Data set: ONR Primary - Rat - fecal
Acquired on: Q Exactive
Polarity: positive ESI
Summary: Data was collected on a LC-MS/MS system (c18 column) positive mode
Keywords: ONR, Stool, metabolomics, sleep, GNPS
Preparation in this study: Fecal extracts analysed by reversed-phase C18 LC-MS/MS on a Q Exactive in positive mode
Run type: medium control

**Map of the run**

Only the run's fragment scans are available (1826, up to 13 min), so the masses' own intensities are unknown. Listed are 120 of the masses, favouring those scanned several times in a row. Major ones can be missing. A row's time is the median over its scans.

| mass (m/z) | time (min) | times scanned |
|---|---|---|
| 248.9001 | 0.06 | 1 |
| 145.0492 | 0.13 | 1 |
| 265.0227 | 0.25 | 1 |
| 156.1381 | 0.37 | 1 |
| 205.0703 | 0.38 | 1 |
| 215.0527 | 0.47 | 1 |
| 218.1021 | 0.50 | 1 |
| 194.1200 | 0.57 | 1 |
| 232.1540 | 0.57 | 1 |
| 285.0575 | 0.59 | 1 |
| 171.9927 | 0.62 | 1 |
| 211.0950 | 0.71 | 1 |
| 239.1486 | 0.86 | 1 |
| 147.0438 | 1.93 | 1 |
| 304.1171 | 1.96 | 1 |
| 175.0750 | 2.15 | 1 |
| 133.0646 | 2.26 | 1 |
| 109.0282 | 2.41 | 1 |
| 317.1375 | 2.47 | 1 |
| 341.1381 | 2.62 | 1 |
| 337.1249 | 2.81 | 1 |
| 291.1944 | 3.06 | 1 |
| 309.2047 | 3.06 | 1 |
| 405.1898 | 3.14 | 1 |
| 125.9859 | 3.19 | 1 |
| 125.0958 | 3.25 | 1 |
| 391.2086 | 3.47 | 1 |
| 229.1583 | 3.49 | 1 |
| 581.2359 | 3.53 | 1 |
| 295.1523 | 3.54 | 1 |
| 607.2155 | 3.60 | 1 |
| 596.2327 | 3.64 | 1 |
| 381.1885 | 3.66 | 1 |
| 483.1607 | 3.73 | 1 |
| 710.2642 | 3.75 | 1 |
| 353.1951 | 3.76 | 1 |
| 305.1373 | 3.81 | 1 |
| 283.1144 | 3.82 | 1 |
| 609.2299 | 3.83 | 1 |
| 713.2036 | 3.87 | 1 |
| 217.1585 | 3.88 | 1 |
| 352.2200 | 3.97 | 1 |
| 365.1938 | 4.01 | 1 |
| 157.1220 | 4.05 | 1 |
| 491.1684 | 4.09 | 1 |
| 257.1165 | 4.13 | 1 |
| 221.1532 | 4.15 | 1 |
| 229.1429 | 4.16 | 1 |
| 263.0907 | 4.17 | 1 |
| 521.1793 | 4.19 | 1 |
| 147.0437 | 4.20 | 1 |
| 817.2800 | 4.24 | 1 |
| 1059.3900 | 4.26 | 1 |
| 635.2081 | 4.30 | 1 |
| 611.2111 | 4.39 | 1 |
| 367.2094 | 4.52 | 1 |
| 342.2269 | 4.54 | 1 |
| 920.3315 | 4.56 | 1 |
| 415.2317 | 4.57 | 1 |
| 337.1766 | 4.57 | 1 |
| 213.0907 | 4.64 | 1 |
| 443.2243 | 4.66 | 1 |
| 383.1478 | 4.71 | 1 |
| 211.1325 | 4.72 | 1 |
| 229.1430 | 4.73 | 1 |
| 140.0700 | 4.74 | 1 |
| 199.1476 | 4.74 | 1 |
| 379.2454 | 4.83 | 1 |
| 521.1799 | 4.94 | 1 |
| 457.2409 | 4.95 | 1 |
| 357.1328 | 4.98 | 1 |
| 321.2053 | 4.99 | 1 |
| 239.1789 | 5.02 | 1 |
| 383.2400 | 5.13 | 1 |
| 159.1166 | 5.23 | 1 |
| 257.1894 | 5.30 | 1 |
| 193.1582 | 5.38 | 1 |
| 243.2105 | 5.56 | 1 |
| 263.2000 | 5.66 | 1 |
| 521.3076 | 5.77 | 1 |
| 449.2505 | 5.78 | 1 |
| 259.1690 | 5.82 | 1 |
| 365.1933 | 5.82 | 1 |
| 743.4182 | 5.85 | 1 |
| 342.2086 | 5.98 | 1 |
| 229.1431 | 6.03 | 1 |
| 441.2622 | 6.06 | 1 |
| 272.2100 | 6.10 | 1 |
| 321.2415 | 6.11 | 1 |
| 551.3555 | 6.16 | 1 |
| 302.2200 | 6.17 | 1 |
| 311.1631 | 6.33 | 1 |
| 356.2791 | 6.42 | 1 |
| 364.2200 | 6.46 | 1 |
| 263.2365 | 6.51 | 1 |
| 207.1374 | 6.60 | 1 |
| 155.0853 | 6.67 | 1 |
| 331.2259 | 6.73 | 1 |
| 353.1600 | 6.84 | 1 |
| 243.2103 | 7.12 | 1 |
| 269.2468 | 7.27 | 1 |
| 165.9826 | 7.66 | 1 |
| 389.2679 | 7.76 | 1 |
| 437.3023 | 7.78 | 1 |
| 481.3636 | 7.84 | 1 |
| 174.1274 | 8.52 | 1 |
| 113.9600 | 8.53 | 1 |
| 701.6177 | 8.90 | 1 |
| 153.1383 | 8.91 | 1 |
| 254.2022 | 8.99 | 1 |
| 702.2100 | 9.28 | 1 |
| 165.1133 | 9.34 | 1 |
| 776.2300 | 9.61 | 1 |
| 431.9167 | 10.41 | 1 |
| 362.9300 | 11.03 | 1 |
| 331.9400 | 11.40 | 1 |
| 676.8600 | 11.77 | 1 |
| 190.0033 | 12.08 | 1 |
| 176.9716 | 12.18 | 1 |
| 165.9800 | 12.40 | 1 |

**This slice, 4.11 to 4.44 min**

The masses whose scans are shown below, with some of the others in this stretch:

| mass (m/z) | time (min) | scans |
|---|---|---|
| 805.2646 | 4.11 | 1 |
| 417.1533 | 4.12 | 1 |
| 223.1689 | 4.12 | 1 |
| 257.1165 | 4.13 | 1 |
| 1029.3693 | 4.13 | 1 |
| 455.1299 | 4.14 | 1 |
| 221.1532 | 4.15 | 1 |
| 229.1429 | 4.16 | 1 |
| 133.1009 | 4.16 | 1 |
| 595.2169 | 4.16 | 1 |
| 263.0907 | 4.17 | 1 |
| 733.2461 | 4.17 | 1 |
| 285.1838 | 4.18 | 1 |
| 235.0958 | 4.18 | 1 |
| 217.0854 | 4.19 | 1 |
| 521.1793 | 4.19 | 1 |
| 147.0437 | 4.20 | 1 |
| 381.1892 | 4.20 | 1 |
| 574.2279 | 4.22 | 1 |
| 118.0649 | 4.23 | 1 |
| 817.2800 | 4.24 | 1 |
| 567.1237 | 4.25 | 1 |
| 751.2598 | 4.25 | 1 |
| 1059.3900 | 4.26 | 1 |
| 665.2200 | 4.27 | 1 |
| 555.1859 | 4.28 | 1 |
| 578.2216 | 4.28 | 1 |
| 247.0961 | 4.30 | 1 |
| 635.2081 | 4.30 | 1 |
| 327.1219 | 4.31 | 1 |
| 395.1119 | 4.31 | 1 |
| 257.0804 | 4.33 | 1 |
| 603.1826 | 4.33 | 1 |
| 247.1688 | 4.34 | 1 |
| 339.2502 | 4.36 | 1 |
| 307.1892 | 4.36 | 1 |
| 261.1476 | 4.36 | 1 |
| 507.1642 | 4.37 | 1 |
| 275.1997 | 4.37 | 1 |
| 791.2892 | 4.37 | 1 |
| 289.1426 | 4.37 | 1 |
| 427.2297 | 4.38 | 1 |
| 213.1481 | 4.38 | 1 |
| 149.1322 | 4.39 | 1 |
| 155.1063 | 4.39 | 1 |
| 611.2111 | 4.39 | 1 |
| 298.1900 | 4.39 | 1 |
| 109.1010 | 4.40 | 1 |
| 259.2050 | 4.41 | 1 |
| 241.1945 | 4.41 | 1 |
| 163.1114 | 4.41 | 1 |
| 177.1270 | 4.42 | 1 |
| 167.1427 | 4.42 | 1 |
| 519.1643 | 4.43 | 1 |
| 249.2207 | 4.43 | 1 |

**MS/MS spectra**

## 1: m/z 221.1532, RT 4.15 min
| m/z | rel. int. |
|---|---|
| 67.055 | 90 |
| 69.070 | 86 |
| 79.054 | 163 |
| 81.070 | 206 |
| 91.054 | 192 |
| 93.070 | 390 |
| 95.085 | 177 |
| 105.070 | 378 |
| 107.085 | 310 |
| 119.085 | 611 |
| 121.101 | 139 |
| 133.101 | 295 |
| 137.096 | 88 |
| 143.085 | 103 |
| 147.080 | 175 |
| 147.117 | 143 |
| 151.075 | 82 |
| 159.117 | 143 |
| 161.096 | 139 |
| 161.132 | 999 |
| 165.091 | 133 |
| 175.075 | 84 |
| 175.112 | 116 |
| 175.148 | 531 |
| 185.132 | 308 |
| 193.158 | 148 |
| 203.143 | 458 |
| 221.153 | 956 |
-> Level 3: related to the [M+H-H2O]+ ion of Walleminone, C=C1CC(O)C(O)C(C)C(=O)CC2C1CC2(C)C, with -CH2 (-14.0157 Da). Ion formula C14H21O2+. The formula is firmer than the structure.
Peak formulas, by exact mass: 67.055 C5H7+; 69.070 C5H9+; 79.054 C6H7+; 81.070 C6H9+; 91.054 C7H7+; 93.070 C7H9+; 95.085 C7H11+; 105.070 C8H9+; 107.085 C8H11+; 119.085 C9H11+; 121.101 C9H13+; 133.101 C10H13+; 137.096 C9H13O+; 143.085 C11H11+; 147.080 C10H11O+; 147.117 C11H15+; 151.075 C9H11O2+; 159.117 C12H15+; 161.096 C11H13O+; 161.132 C12H17+; 165.091 C10H13O2+; 175.112 C12H15O+; 175.148 C13H19+; 185.132 C14H17+; 203.143 C14H19O+; 221.153 C14H21O2+ precursor

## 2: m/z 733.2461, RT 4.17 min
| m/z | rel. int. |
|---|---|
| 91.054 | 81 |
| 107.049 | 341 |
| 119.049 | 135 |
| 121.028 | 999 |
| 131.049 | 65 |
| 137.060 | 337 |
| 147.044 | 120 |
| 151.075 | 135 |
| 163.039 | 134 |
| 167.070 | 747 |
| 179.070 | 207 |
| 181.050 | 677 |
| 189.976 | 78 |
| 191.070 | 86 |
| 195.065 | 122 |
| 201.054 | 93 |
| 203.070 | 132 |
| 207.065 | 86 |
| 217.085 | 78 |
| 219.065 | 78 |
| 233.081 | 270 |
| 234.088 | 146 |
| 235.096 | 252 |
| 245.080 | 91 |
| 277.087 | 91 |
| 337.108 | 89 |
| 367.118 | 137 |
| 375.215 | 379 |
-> By mass alone: 137.060 C8H9O2+, 107.049 C7H7O+, 91.054 C7H7+. No formula scored well. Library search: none.

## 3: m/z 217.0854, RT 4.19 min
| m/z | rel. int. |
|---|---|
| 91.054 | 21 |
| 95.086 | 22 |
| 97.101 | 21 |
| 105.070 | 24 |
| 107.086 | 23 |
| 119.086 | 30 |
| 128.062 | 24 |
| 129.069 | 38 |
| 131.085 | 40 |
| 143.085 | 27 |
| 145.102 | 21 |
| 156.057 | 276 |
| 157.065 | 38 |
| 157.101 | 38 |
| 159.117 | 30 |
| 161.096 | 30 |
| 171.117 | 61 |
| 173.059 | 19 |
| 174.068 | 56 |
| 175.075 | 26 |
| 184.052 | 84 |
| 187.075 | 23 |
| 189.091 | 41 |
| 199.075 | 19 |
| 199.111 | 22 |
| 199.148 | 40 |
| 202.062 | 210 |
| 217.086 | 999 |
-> Composition C13H13O3+; not identified further. A better scan would help confirm this. Confidence 0.94.
Peak formulas, by exact mass: 91.054 C7H7+; 105.070 C8H9+; 119.086 C9H11+; 129.069 C10H9+; 131.085 C10H11+; 143.085 C11H11+; 145.102 C11H13+; 156.057 C11H8O+•; 157.065 C11H9O+; 161.096 C11H13O+; 173.059 C11H9O2+; 174.068 C11H10O2+•; 175.075 C11H11O2+; 184.052 C12H8O2+•; 187.075 C12H11O2+; 189.091 C12H13O2+; 199.075 C13H11O2+; 202.062 C12H10O3+•; 217.086 C13H13O3+ precursor

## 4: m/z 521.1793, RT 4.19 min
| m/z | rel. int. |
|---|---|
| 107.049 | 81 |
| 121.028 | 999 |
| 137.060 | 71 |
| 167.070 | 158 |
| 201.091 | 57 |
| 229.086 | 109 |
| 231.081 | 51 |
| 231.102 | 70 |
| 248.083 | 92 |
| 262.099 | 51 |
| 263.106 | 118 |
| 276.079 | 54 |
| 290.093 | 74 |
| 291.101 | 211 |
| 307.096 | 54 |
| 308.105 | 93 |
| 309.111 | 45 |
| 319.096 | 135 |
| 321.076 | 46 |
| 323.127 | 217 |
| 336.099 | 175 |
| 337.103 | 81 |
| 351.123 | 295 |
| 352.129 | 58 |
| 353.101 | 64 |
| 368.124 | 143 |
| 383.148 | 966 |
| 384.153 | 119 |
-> C29H29O9+; most likely C29H28O9 as [M+H]+. No structure assigned. Confidence 0.71.
Peak formulas, by exact mass: 107.049 C7H7O+; 121.028 C7H5O2+; 137.060 C8H9O2+; 167.070 C9H11O3+; 201.091 C13H13O2+; 229.086 C14H13O3+; 231.081 C17H11O+; 231.102 C14H15O3+; 263.106 C18H15O2+; 291.101 C19H15O3+; 307.096 C19H15O4+; 319.096 C20H15O4+; 321.076 C19H13O5+; 323.127 C20H19O4+; 336.099 C20H16O5+•; 351.123 C21H19O5+; 353.101 C20H17O6+; 368.124 C21H20O6+•; 383.148 C22H23O6+

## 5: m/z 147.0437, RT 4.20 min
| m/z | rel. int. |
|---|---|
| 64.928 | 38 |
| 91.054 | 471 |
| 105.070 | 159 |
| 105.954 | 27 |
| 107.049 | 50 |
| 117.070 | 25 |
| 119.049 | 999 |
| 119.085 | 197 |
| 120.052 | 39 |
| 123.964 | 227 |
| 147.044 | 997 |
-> Composition C9H7O2+; not identified further. Possibly formed in the source. Confidence 0.98.
Peak formulas, by exact mass: 91.054 C7H7+; 119.049 C8H7O+; 147.044 C9H7O2+ precursor

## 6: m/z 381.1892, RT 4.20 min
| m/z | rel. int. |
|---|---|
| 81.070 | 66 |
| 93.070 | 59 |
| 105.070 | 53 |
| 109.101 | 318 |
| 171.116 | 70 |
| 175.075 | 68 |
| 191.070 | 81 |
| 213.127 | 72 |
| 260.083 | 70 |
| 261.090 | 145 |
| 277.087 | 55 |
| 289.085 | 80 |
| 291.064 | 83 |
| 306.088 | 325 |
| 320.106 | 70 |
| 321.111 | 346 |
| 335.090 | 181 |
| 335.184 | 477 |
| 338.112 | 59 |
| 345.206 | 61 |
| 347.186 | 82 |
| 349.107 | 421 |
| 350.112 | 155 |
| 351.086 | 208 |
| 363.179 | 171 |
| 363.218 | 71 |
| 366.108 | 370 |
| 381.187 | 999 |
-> Losses from the precursor: H2O to 363.179, CH2O2 to 335.184. By mass alone: 109.101 C8H13+, 105.070 C8H9+, 93.070 C7H9+, 81.070 C6H9+. No formula scored well. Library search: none.

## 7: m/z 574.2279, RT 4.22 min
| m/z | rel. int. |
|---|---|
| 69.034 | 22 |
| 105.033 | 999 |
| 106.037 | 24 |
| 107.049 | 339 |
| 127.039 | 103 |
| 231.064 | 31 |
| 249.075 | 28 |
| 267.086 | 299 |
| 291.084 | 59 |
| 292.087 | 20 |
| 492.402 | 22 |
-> C29H36NO11+; most likely C29H32O11 as [M+NH4]+. No structure assigned. Confidence 0.87.
Peak formulas, by exact mass: 105.033 C7H5O+; 107.049 C7H7O+; 127.039 C6H7O3+; 267.086 C13H15O6+

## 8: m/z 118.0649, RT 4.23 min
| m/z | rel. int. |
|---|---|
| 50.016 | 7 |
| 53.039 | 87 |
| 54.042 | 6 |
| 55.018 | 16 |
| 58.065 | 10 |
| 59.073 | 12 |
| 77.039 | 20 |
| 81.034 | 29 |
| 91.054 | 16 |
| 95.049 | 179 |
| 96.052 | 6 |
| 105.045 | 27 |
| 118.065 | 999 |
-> Ion formula probably C8H8N+.

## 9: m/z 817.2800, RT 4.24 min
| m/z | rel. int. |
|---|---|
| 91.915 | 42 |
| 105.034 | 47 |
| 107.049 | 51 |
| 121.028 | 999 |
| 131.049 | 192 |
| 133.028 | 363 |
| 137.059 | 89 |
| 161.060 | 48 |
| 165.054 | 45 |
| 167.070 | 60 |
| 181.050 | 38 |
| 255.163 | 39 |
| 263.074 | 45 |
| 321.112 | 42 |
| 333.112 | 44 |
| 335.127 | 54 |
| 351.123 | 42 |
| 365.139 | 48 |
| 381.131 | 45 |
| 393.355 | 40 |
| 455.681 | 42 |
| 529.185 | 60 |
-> By mass alone: 167.070 C9H11O3+, 107.049 C7H7O+. No formula scored well. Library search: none.

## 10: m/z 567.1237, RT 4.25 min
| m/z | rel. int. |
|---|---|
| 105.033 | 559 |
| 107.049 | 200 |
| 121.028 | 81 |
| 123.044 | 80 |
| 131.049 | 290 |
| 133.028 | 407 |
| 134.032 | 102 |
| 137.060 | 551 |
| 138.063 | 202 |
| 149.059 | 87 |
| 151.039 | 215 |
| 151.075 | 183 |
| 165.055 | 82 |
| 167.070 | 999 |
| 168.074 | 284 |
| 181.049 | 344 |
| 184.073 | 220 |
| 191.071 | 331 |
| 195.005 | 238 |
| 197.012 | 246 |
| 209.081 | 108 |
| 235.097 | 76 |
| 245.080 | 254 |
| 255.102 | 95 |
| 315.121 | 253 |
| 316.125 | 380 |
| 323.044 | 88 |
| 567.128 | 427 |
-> By mass alone: 167.070 C9H11O3+, 123.044 C7H7O2+, 107.049 C7H7O+. No formula scored well. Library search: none.

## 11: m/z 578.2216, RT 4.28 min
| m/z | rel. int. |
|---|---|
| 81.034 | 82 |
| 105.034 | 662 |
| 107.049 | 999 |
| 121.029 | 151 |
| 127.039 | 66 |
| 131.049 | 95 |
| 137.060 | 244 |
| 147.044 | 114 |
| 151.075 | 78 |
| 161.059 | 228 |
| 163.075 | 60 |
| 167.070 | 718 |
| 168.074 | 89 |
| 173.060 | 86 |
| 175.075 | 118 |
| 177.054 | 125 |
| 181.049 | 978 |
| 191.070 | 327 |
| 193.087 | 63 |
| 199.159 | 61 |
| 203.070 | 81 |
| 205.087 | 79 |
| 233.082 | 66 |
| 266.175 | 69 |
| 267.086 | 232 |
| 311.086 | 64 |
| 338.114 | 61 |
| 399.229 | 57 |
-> Ion formula probably C28H36NO12+. Confidence 0.65.
Peak formulas, by exact mass: 81.034 C5H5O+; 105.034 C7H5O+; 107.049 C7H7O+; 121.029 C7H5O2+; 127.039 C6H7O3+; 131.049 C9H7O+; 137.060 C8H9O2+; 147.044 C9H7O2+; 151.075 C9H11O2+; 161.059 C10H9O2+; 163.075 C10H11O2+; 167.070 C9H11O3+; 173.060 C11H9O2+; 175.075 C11H11O2+; 177.054 C10H9O3+; 181.049 C9H9O4+; 191.070 C11H11O3+; 203.070 C12H11O3+; 205.087 C12H13O3+; 266.175 C15H24NO3+; 267.086 C13H15O6+

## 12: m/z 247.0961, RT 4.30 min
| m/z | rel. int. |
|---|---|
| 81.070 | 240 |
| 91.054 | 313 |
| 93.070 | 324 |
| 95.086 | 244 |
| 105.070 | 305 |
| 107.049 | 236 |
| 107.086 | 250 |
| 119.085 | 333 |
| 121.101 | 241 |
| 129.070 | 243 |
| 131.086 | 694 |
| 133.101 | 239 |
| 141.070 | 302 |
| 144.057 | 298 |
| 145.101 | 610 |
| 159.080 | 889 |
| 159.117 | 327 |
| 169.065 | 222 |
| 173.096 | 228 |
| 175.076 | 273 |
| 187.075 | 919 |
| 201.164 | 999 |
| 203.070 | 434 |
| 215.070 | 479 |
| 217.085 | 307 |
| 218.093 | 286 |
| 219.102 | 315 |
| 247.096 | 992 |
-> Composition C14H15O4+; not identified further. Confidence 0.97.
Peak formulas, by exact mass: 81.070 C6H9+; 91.054 C7H7+; 93.070 C7H9+; 95.086 C7H11+; 105.070 C8H9+; 107.049 C7H7O+; 107.086 C8H11+; 119.085 C9H11+; 129.070 C10H9+; 131.086 C10H11+; 133.101 C10H13+; 141.070 C11H9+; 144.057 C10H8O+•; 145.101 C11H13+; 159.080 C11H11O+; 159.117 C12H15+; 169.065 C12H9O+; 173.096 C12H13O+; 175.076 C11H11O2+; 187.075 C12H11O2+; 203.070 C12H11O3+; 215.070 C13H11O3+; 217.085 C13H13O3+; 218.093 C13H14O3+•; 219.102 C13H15O3+; 247.096 C14H15O4+ precursor

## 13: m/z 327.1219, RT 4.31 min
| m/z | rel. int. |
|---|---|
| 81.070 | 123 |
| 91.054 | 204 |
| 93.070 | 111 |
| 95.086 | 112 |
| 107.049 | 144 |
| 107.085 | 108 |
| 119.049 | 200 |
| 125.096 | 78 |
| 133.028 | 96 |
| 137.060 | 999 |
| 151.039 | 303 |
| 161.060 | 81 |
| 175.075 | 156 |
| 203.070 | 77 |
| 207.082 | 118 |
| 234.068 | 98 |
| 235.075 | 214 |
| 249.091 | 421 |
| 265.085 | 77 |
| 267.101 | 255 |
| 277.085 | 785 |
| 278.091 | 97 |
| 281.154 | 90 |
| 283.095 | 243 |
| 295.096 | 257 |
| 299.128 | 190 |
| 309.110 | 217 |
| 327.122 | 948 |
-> Composition C19H19O5+; not identified further. Confidence 1.00.
Peak formulas, by exact mass: 81.070 C6H9+; 91.054 C7H7+; 93.070 C7H9+; 95.086 C7H11+; 107.049 C7H7O+; 107.085 C8H11+; 119.049 C8H7O+; 125.096 C8H13O+; 133.028 C8H5O2+; 137.060 C8H9O2+; 151.039 C8H7O3+; 161.060 C10H9O2+; 175.075 C11H11O2+; 203.070 C12H11O3+; 235.075 C16H11O2+; 249.091 C17H13O2+; 265.085 C17H13O3+; 267.101 C17H15O3+; 277.085 C18H13O3+; 283.095 C17H15O4+; 295.096 C18H15O4+; 299.128 C18H19O4+; 327.122 C19H19O5+ precursor

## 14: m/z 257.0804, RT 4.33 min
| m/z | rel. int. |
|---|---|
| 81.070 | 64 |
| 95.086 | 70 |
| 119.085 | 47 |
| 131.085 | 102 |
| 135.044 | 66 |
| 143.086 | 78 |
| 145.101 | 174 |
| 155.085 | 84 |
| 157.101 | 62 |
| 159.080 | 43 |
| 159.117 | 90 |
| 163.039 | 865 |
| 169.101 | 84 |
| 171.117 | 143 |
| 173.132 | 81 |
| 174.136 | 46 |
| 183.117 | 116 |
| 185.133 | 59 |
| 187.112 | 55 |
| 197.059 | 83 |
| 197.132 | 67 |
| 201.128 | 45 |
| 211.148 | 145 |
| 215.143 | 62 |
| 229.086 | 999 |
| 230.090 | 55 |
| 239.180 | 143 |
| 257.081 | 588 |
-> Ion formula probably C15H13O4+. Confidence 0.59.
Peak formulas, by exact mass: 135.044 C8H7O2+; 143.086 C11H11+; 155.085 C12H11+; 157.101 C12H13+; 159.080 C11H11O+; 163.039 C9H7O3+; 169.101 C13H13+; 197.059 C13H9O2+; 229.086 C14H13O3+; 257.081 C15H13O4+ precursor

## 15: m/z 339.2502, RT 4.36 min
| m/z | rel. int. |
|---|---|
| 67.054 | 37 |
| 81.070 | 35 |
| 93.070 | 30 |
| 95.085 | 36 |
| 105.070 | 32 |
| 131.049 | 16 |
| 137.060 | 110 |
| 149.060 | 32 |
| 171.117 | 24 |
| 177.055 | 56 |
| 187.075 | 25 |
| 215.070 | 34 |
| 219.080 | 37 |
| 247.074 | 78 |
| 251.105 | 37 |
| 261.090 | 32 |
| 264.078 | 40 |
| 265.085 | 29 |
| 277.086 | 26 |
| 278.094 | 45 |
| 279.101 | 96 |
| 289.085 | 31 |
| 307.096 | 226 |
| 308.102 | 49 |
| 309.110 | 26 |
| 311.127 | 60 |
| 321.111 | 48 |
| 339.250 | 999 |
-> By mass alone: 105.070 C8H9+, 95.085 C7H11+, 93.070 C7H9+, 81.070 C6H9+, 67.054 C5H7+. No formula scored well. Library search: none.

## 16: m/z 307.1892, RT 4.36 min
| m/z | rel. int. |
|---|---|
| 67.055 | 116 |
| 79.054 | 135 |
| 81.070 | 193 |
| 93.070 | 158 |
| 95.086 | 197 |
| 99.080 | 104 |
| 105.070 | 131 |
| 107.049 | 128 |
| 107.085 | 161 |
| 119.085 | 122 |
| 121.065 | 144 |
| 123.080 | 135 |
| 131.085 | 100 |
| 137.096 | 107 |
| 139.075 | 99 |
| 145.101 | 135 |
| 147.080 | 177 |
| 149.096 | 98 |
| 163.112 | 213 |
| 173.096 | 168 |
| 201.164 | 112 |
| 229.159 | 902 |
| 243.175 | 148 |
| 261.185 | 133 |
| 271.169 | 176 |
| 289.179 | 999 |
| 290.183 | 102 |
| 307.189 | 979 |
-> Ion formula probably C18H27O4+. Confidence 0.71.
Peak formulas, by exact mass: 67.055 C5H7+; 79.054 C6H7+; 81.070 C6H9+; 93.070 C7H9+; 95.086 C7H11+; 99.080 C6H11O+; 105.070 C8H9+; 107.049 C7H7O+; 107.085 C8H11+; 119.085 C9H11+; 121.065 C8H9O+; 123.080 C8H11O+; 131.085 C10H11+; 137.096 C9H13O+; 139.075 C8H11O2+; 145.101 C11H13+; 147.080 C10H11O+; 149.096 C10H13O+; 163.112 C11H15O+; 173.096 C12H13O+; 201.164 C15H21+; 229.159 C16H21O+; 243.175 C17H23O+; 261.185 C17H25O2+; 271.169 C18H23O2+; 289.179 C18H25O3+; 307.189 C18H27O4+ precursor

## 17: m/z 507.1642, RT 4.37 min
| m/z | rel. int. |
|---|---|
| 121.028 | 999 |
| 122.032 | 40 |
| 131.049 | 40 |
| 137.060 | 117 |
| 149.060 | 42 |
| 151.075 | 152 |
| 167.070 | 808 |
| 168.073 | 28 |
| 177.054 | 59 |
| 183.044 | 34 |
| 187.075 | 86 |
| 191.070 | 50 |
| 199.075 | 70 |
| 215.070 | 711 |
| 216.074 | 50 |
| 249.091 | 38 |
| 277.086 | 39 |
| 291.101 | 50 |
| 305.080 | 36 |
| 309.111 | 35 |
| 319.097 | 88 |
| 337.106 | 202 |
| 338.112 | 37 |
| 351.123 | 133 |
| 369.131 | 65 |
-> C28H27O9+; most likely C28H26O9 as [M+H]+. No structure assigned. Confidence 0.88. Likely class: 2-arylbenzofuran flavonoids.
Possible structures for C28H26O9 [M+H]+ (probability): COc1cc(C2Oc3c(OC)cc(C=CC=O)cc3C2COC(=O)c2ccc(O)cc2)cc(OC)c1O (in silico) (0.19); something else (0.81)
Peak formulas, by exact mass: 121.028 C7H5O2+; 131.049 C9H7O+; 137.060 C8H9O2+; 149.060 C9H9O2+; 151.075 C9H11O2+; 167.070 C9H11O3+; 177.054 C10H9O3+; 187.075 C12H11O2+; 191.070 C11H11O3+; 199.075 C13H11O2+; 215.070 C13H11O3+; 291.101 C19H15O3+; 319.097 C20H15O4+; 337.106 C20H17O5+; 351.123 C21H19O5+

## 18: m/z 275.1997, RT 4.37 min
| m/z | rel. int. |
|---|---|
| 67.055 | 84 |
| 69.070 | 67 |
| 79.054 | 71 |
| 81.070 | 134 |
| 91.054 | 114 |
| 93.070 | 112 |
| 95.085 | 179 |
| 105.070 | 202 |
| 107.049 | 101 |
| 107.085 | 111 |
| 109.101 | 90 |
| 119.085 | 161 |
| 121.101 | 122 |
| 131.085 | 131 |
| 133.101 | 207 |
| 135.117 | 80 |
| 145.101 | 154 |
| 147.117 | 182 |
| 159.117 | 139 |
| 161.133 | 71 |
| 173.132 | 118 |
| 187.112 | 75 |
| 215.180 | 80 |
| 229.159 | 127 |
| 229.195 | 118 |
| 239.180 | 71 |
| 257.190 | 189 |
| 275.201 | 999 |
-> Composition C18H27O2+; not identified further. Confidence 1.00. Likely class: Fatty Acyls.
Peak formulas, by exact mass: 67.055 C5H7+; 69.070 C5H9+; 79.054 C6H7+; 81.070 C6H9+; 91.054 C7H7+; 93.070 C7H9+; 95.085 C7H11+; 105.070 C8H9+; 107.049 C7H7O+; 107.085 C8H11+; 109.101 C8H13+; 119.085 C9H11+; 121.101 C9H13+; 131.085 C10H11+; 133.101 C10H13+; 135.117 C10H15+; 145.101 C11H13+; 147.117 C11H15+; 159.117 C12H15+; 161.133 C12H17+; 173.132 C13H17+; 187.112 C13H15O+; 215.180 C16H23+; 229.159 C16H21O+; 229.195 C17H25+; 239.180 C18H23+; 257.190 C18H25O+; 275.201 C18H27O2+ precursor

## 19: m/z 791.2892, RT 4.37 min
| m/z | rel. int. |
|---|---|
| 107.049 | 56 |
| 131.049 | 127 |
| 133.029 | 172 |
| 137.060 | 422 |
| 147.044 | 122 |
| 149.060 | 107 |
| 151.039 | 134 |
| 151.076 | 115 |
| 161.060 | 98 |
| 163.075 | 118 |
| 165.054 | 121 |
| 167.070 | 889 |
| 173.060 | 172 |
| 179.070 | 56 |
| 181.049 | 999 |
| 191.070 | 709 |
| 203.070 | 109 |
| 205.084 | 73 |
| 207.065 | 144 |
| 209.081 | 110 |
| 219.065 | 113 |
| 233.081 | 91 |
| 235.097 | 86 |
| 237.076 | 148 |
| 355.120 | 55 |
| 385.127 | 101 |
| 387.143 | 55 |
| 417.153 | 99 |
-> Ion formula probably C42H47O15+. Confidence 0.83.
Peak formulas, by exact mass: 107.049 C7H7O+; 131.049 C9H7O+; 133.029 C8H5O2+; 137.060 C8H9O2+; 147.044 C9H7O2+; 149.060 C9H9O2+; 151.039 C8H7O3+; 151.076 C9H11O2+; 161.060 C10H9O2+; 163.075 C10H11O2+; 165.054 C9H9O3+; 167.070 C9H11O3+; 173.060 C11H9O2+; 179.070 C10H11O3+; 181.049 C9H9O4+; 191.070 C11H11O3+; 203.070 C12H11O3+; 207.065 C11H11O4+; 209.081 C11H13O4+; 219.065 C12H11O4+; 233.081 C13H13O4+; 235.097 C13H15O4+; 237.076 C12H13O5+; 385.127 C21H21O7+; 387.143 C21H23O7+; 417.153 C22H25O8+

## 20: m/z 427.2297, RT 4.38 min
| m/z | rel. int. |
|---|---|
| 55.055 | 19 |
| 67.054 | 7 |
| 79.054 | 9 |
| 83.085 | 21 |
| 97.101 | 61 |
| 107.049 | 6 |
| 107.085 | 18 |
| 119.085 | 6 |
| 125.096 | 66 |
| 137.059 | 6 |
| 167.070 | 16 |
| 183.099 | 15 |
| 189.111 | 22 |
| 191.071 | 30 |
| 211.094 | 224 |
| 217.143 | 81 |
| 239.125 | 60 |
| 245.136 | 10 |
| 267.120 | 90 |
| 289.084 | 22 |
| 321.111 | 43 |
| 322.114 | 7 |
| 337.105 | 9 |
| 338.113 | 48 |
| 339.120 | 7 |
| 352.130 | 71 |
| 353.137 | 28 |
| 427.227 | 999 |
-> By mass alone: 125.096 C8H13O+, 97.101 C7H13+, 83.085 C6H11+, 55.055 C4H7+. Candidate ion formulas, none certain: C20H36NaO8+, score 0.11. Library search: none.

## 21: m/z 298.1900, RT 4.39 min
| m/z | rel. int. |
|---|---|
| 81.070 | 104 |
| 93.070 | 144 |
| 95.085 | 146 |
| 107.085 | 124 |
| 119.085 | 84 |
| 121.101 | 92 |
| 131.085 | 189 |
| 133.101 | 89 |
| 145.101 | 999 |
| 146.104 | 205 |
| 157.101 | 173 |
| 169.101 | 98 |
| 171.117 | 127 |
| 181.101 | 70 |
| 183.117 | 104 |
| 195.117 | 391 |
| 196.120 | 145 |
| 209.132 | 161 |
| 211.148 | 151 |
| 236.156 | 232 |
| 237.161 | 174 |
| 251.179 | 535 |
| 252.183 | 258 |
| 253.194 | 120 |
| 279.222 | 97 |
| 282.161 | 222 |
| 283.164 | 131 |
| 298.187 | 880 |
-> By mass alone: 171.117 C13H15+, 169.101 C13H13+, 157.101 C12H13+, 145.101 C11H13+, 133.101 C10H13+, 131.085 C10H11+, 121.101 C9H13+, 119.085 C9H11+, 107.085 C8H11+, 95.085 C7H11+, 93.070 C7H9+, 81.070 C6H9+. No formula scored well. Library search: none.

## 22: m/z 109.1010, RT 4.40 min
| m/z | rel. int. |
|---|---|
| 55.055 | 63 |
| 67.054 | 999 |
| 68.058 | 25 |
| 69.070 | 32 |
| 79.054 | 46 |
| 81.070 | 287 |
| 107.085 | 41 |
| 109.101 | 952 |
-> Composition C8H13+; not identified further. Confidence 1.00.
Peak formulas, by exact mass: 55.055 C4H7+; 67.054 C5H7+; 79.054 C6H7+; 81.070 C6H9+; 109.101 C8H13+ precursor

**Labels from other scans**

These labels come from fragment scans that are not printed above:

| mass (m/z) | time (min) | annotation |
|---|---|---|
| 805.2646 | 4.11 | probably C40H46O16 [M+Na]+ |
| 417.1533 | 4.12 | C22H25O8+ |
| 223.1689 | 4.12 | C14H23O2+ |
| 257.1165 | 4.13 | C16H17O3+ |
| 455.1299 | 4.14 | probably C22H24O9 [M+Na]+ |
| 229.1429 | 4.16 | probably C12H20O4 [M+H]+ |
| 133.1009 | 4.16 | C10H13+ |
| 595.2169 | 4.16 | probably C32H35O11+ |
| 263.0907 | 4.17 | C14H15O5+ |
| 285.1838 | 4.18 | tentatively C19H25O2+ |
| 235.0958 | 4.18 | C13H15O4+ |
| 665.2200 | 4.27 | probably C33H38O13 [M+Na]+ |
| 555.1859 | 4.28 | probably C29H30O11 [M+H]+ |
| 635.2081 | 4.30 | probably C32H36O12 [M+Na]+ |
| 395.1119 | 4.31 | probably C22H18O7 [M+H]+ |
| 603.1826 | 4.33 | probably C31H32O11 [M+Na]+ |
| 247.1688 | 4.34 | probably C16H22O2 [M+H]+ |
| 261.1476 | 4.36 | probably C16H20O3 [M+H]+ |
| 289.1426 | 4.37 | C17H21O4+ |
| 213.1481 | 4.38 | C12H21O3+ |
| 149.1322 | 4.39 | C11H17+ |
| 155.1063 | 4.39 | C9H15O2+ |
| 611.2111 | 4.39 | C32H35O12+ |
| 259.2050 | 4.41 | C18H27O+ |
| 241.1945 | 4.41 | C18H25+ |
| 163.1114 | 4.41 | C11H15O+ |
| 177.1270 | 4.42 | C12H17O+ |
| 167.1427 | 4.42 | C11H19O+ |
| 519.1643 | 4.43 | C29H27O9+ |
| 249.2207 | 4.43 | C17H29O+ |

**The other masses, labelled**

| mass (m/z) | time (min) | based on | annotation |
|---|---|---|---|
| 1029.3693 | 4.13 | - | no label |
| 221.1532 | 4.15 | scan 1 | C14H21O2+ |
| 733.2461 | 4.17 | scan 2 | no label |
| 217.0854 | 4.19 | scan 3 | probably C13H13O3+ |
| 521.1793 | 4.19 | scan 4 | probably C29H28O9 [M+H]+ |
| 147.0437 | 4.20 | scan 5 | probably C9H7O2+ |
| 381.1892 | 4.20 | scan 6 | no label |
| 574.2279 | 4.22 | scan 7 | probably C29H32O11 [M+NH4]+ |
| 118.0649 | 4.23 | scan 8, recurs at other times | tentatively C8H8N+ (perhaps background, or a peak's tail) |
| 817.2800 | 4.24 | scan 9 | no label |
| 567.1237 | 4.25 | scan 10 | no label |
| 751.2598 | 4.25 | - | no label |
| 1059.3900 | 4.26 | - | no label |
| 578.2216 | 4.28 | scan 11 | tentatively C28H36NO12+ |
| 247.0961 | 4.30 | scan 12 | C14H15O4+ |
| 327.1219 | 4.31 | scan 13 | C19H19O5+ |
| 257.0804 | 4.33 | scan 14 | tentatively C15H13O4+ |
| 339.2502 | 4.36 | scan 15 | no label |
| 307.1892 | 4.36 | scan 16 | tentatively C18H27O4+ |
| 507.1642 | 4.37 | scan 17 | probably C28H26O9 [M+H]+ |
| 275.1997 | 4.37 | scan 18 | C18H27O2+ |
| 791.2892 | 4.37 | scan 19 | tentatively C42H47O15+ |
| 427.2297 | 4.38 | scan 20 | no label |
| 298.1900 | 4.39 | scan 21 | no label |
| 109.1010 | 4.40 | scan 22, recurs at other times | C8H13+ (perhaps background, or a peak's tail) |